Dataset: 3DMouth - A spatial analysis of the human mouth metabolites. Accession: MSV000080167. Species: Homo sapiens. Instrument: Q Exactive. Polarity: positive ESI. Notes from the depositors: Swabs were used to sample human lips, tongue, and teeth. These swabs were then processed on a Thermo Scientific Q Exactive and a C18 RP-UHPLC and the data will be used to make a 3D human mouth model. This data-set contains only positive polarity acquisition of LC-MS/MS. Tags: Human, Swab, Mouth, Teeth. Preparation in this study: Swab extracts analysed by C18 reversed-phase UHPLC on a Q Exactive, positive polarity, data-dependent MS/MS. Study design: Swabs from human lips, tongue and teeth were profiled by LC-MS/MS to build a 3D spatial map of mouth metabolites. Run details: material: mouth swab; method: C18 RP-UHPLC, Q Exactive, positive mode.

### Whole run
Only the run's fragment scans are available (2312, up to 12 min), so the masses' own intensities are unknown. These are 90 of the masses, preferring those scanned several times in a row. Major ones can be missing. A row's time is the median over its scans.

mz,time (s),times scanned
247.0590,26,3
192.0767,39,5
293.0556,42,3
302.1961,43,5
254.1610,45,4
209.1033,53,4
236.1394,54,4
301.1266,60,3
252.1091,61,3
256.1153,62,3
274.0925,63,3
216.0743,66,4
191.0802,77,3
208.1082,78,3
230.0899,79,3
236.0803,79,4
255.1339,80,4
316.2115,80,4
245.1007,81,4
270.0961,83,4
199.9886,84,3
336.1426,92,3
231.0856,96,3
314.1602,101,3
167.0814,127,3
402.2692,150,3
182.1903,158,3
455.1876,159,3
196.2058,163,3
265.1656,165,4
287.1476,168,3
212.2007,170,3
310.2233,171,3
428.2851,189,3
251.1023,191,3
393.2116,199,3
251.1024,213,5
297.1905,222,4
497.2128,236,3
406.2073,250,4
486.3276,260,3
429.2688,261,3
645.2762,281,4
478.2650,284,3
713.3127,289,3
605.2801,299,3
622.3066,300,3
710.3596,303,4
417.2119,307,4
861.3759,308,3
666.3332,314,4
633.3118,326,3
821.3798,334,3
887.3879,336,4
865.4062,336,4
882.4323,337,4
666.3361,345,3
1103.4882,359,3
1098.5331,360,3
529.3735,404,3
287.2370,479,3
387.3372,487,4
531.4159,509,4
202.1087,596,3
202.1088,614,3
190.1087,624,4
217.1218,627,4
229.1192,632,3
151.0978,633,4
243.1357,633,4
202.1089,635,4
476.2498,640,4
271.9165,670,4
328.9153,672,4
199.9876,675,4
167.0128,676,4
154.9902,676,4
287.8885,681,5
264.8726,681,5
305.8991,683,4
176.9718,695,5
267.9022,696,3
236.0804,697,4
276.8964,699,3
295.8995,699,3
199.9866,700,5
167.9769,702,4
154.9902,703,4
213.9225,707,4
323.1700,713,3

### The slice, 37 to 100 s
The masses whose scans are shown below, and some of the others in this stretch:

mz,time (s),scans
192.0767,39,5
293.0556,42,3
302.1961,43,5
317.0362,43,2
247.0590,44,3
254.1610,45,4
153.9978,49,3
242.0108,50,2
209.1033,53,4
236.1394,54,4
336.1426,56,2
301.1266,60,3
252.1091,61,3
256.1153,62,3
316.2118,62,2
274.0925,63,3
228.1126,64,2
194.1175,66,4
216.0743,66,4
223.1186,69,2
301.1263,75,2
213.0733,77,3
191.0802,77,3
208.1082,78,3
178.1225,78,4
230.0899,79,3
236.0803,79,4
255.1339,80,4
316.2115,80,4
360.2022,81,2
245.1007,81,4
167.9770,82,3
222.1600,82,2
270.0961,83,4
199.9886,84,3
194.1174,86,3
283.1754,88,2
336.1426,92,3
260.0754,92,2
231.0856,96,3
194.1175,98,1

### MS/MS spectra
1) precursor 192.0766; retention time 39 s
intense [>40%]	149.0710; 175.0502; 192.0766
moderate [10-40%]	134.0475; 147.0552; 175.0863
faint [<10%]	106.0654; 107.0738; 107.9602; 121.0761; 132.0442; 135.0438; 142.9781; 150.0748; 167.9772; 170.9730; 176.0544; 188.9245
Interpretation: The ion is C9H10N3O2+.
Fragment ions: 192.0766 = C9H10N3O2+ precursor | 175.0502 = C9H7N2O2+ (NH3 lost) | 149.0710 = C8H9N2O+ (HNCO lost) | 147.0552 = C8H7N2O+ (CH3NO lost) | 135.0438 = C8H7O2+ (CH3N3 lost) | 121.0761 = C7H9N2+ (C2HNO2 lost) | 106.0654 = C7H8N+ (C2H2N2O2 lost)

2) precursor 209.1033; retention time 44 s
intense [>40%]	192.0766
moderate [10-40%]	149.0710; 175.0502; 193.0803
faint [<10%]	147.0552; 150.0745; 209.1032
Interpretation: The ion is C9H13N4O2+.
Fragment ions: 209.1032 = C9H13N4O2+ precursor | 192.0766 = C9H10N3O2+ (NH3 lost) | 149.0710 = C8H9N2O+ (CH4N2O lost)

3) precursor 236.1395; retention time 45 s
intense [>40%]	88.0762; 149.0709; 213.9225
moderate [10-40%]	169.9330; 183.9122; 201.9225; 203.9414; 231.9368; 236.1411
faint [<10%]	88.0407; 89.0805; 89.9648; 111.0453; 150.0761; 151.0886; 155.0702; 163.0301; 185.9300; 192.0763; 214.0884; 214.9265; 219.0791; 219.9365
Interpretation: C12H18N3O2+; most likely C12H17N3O2 as [M+H]+. No structure assigned.
Fragment ions: 236.1411 = C12H18N3O2+ precursor | 192.0763 = C9H10N3O2+ (C3H8 lost) | 151.0886 = C8H11N2O+ (C4H7NO lost) | 149.0709 = C8H9N2O+ (C4H9NO lost) | 88.0762 = C4H10NO+ | 88.0407 = C3H6NO2+
Possible structures for C12H17N3O2 [M+H]+ (probability): N-(3-amino-4-methylphenyl)morpholine-4-carboxamide, Cc1ccc(NC(=O)N2CCOCC2)cc1N, p=23% | N-(5-amino-2-methylphenyl)morpholine-4-carboxamide, Cc1ccc(N)cc1NC(=O)N1CCOCC1, p=5% | other, p=72%

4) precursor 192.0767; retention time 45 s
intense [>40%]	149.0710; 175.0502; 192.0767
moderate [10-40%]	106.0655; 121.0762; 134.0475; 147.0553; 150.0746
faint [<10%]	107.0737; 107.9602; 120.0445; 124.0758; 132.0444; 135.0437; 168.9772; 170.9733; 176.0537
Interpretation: The ion is C9H10N3O2+.
Fragment ions: 192.0767 = C9H10N3O2+ precursor | 175.0502 = C9H7N2O2+ (NH3 lost) | 149.0710 = C8H9N2O+ (HNCO lost) | 147.0553 = C8H7N2O+ (CH3NO lost) | 135.0437 = C8H7O2+ (CH3N3 lost) | 132.0444 = C8H6NO+ (CH4N2O lost) | 124.0758 = C7H10NO+ (C2N2O lost) | 121.0762 = C7H9N2+ (C2HNO2 lost) | 106.0655 = C7H8N+ (C2H2N2O2 lost)

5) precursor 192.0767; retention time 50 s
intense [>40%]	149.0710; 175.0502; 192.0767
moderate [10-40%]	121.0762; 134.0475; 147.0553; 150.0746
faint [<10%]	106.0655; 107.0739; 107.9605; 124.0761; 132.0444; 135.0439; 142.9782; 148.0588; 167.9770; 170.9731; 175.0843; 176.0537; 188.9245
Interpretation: The ion is C9H10N3O2+.
Fragment ions: 192.0767 = C9H10N3O2+ precursor | 175.0502 = C9H7N2O2+ (NH3 lost) | 149.0710 = C8H9N2O+ (HNCO lost) | 147.0553 = C8H7N2O+ (CH3NO lost) | 135.0439 = C8H7O2+ (CH3N3 lost) | 132.0444 = C8H6NO+ (CH4N2O lost) | 124.0761 = C7H10NO+ (C2N2O lost) | 121.0762 = C7H9N2+ (C2HNO2 lost) | 106.0655 = C7H8N+ (C2H2N2O2 lost)

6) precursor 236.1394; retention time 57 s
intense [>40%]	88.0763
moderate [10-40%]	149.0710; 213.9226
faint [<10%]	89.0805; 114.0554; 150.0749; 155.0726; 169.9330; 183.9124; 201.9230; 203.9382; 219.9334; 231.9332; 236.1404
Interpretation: C12H18N3O2+; most likely C12H17N3O2 as [M+H]+. No structure assigned.
Fragment ions: 236.1404 = C12H18N3O2+ precursor | 149.0710 = C8H9N2O+ (C4H9NO lost) | 88.0763 = C4H10NO+
Possible structures for C12H17N3O2 [M+H]+ (probability): N-(3-amino-4-methylphenyl)morpholine-4-carboxamide, Cc1ccc(NC(=O)N2CCOCC2)cc1N, p=23% | N-(5-amino-2-methylphenyl)morpholine-4-carboxamide, Cc1ccc(N)cc1NC(=O)N1CCOCC1, p=5% | other, p=72%

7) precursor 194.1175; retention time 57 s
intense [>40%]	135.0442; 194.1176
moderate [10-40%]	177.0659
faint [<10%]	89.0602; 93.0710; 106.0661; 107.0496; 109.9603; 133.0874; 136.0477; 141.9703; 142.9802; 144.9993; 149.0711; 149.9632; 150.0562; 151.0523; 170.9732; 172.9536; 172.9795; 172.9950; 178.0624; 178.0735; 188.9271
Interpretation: The ion is C11H16NO2+.
Fragment ions: 194.1176 = C11H16NO2+ precursor | 135.0442 = C8H7O2+ (C3H9N lost) | 107.0496 = C7H7O+ (C4H9NO lost)

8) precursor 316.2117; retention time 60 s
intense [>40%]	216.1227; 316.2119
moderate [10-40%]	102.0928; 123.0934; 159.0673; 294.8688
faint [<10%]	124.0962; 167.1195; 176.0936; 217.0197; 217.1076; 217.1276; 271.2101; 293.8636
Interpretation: C16H30NO5+; most likely C16H29NO5 as [M+H]+. No structure assigned.
Fragment ions: 316.2119 = C16H30NO5+ precursor | 217.1076 = C10H17O5+ (C6H13N lost) | 216.1227 = C10H18NO4+ | 176.0936 = C7H14NO4+ | 159.0673 = C7H11O4+ | 102.0928 = C5H12NO+
Possible structures for C16H29NO5 [M+H]+ (probability): COC(=O)CCC(=O)OCCN1C(C)(C)CC(O)CC1(C)C, p=37% | C=C(CC(=O)OC)OOCCN1C(C)(C)CC(O)CC1(C)C, p=4% | CC1(C)CC(O)CC(C)(C)N1CCOC(=O)CCCC(=O)O (in silico), p=3% | other, p=56%

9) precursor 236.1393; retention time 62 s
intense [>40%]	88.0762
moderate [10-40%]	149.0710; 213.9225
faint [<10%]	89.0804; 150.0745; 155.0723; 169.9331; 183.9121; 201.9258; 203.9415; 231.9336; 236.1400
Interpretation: C12H18N3O2+; most likely C12H17N3O2 as [M+H]+. No structure assigned.
Fragment ions: 236.1400 = C12H18N3O2+ precursor | 149.0710 = C8H9N2O+ (C4H9NO lost) | 88.0762 = C4H10NO+
Possible structures for C12H17N3O2 [M+H]+ (probability): N-(3-amino-4-methylphenyl)morpholine-4-carboxamide, Cc1ccc(NC(=O)N2CCOCC2)cc1N, p=23% | N-(5-amino-2-methylphenyl)morpholine-4-carboxamide, Cc1ccc(N)cc1NC(=O)N1CCOCC1, p=5% | other, p=72%

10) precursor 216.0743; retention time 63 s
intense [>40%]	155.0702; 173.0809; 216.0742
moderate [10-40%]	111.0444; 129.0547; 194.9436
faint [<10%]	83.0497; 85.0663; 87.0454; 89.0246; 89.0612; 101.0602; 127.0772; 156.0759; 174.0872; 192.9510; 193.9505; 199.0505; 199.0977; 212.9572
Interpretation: The ion is C9H11N3NaO2+. This ion alone may not settle the call.
Fragment ions: 216.0742 = C9H11N3NaO2+ precursor | 199.0505 = C9H8N2NaO2+ (NH3 lost) | 127.0772 = C7H11O2+ (C2N3Na lost) | 111.0444 = C6H7O2+ | 101.0602 = C5H9O2+ | 87.0454 = C4H7O2+ | 83.0497 = C5H7O+

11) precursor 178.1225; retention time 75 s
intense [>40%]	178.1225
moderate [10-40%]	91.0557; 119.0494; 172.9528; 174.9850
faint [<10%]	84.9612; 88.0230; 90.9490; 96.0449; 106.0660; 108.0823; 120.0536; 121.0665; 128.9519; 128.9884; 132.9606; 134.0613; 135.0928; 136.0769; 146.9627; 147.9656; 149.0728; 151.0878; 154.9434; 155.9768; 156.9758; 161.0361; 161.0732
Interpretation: The ion is C11H16NO+.
Fragment ions: 178.1225 = C11H16NO+ precursor | 121.0665 = C8H9O+ (C3H7N lost) | 119.0494 = C8H7O+ (C3H9N lost) | 108.0823 = C7H10N+ (C4H6O lost) | 96.0449 = C5H6NO+ (C6H10 lost) | 91.0557 = C7H7+ (C4H9NO lost)

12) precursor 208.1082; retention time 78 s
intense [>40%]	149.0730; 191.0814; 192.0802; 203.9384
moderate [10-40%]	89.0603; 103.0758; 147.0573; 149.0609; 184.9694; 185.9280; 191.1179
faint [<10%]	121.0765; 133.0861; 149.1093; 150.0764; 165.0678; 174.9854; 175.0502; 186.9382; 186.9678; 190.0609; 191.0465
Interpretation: The ion is C10H14N3O2+.
Fragment ions: 191.0814 = C10H11N2O2+ (NH3 lost) | 165.0678 = C8H9N2O2+ (C2H5N lost) | 149.0730 = C8H9N2O+ (C2H5NO lost) | 149.0609 = C9H9O2+ (CH5N3 lost) | 147.0573 = C8H7N2O+ (C2H7NO lost) | 121.0765 = C7H9N2+ (C3H5NO2 lost) | 103.0758 = C5H11O2+

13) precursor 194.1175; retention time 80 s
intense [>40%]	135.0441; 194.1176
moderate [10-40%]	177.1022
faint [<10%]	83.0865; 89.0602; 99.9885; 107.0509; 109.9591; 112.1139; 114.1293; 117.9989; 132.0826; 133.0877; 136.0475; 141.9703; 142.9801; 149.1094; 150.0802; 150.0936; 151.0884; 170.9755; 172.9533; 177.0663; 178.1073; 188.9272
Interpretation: The ion is C11H16NO2+.
Fragment ions: 194.1176 = C11H16NO2+ precursor | 135.0441 = C8H7O2+ (C3H9N lost) | 132.0826 = C9H10N+ (C2H6O2 lost) | 112.1139 = C7H14N+ (C4H2O2 lost) | 107.0509 = C7H7O+ (C4H9NO lost)

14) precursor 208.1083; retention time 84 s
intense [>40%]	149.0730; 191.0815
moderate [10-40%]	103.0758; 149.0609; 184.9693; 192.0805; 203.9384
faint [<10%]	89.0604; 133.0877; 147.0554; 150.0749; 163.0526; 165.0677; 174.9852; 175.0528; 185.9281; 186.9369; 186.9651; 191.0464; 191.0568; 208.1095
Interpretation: The ion is C10H14N3O2+.
Fragment ions: 208.1095 = C10H14N3O2+ precursor | 191.0815 = C10H11N2O2+ (NH3 lost) | 149.0730 = C8H9N2O+ (C2H5NO lost) | 149.0609 = C9H9O2+ (CH5N3 lost) | 147.0554 = C8H7N2O+ (C2H7NO lost) | 103.0758 = C5H11O2+

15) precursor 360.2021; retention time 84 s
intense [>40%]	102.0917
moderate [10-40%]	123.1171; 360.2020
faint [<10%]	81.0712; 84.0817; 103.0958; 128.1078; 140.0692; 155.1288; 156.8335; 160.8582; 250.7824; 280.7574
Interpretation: C17H30NO7+; most likely C17H29NO7 as [M+H]+. No structure assigned.
Fragment ions: 360.2020 = C17H30NO7+ precursor | 123.1171 = C9H15+ | 102.0917 = C5H12NO+
Possible structures for C17H29NO7 [M+H]+ (probability): CC1(C)CC(OC(=O)CC(CC(=O)O)C(=O)O)CC(C)(C)N1CCO (in silico), p=13% | other, p=87%

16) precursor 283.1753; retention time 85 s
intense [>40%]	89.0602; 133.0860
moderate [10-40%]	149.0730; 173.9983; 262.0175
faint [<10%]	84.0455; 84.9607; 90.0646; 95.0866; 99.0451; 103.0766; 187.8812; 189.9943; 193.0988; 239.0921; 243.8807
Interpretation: Hexaethylene glycol, OCCOCCOCCOCCOCCOCCO; C12H26O7, [M+H]+. No standard was run. Class: Organooxygen compounds.
Fragment ions: 103.0766 = C5H11O2+ | 99.0451 = C5H7O2+ | 95.0866 = C7H11+ | 89.0602 = C4H9O2+ (*CCOCCO)
Possible structures for C12H26O7 [M+H]+ (probability): Hexaethylene glycol, OCCOCCOCCOCCOCCOCCO, p=90% | other, p=10%

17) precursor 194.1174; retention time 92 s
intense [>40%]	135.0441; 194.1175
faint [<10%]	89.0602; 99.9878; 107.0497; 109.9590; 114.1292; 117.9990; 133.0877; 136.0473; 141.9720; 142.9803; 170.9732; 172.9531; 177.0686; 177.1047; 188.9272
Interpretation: The ion is C11H16NO2+.
Fragment ions: 194.1175 = C11H16NO2+ precursor | 135.0441 = C8H7O2+ (C3H9N lost) | 107.0497 = C7H7O+ (C4H9NO lost)

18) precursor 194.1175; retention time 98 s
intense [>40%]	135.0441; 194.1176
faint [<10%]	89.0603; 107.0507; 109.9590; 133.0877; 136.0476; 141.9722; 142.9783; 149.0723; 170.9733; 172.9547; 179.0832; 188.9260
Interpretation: The ion is C11H16NO2+.
Fragment ions: 194.1176 = C11H16NO2+ precursor | 135.0441 = C8H7O2+ (C3H9N lost) | 107.0507 = C7H7O+ (C4H9NO lost)

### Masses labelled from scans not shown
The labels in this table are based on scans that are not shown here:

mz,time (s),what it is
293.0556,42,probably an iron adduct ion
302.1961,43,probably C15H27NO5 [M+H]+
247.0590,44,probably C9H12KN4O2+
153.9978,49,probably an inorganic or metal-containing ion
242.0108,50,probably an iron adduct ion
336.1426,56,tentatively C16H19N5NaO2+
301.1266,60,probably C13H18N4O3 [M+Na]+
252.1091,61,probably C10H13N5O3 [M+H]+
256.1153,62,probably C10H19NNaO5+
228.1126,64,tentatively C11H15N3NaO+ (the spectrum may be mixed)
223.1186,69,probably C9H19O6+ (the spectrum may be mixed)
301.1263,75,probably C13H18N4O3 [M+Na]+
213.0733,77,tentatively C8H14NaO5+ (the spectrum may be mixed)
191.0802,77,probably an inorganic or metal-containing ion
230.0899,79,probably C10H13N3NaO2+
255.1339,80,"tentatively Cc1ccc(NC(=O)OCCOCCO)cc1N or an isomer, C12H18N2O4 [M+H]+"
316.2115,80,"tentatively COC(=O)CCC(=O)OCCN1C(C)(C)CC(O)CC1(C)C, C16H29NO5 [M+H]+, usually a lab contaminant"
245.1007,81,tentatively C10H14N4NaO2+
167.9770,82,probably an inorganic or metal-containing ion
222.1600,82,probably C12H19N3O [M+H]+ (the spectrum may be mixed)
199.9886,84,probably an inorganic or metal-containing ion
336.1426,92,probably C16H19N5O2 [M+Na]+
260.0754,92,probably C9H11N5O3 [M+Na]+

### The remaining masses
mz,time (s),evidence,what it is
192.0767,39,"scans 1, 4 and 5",C9H10N3O2+
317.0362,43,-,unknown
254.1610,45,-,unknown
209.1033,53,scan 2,C9H13N4O2+
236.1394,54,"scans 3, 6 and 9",probably C12H17N3O2 [M+H]+
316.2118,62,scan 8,probably C16H29NO5 [M+H]+
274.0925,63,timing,probably [M+Na]+ of the molecule that gives 252.1091 (C10H13N5O3)
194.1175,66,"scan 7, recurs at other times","C11H16NO2+ (perhaps background, or a peak's tail)"
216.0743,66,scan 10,probably C9H11N3NaO2+
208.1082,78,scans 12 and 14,C10H14N3O2+
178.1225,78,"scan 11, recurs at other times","C11H16NO+ (perhaps background, or a peak's tail)"
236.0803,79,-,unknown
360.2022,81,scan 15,probably C17H29NO7 [M+H]+
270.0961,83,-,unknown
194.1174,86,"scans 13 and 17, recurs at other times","C11H16NO2+ (perhaps background, or a peak's tail)"
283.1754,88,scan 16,"Hexaethylene glycol, C12H26O7 [M+H]+, usually a lab contaminant"
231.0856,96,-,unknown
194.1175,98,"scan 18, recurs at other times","C11H16NO2+ (perhaps background, or a peak's tail)"

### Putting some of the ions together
- At 61 s, 2 masses probably come from one molecule, C10H13N5O3: 252.1091 [M+H]+ and 274.0925 [M+Na]+.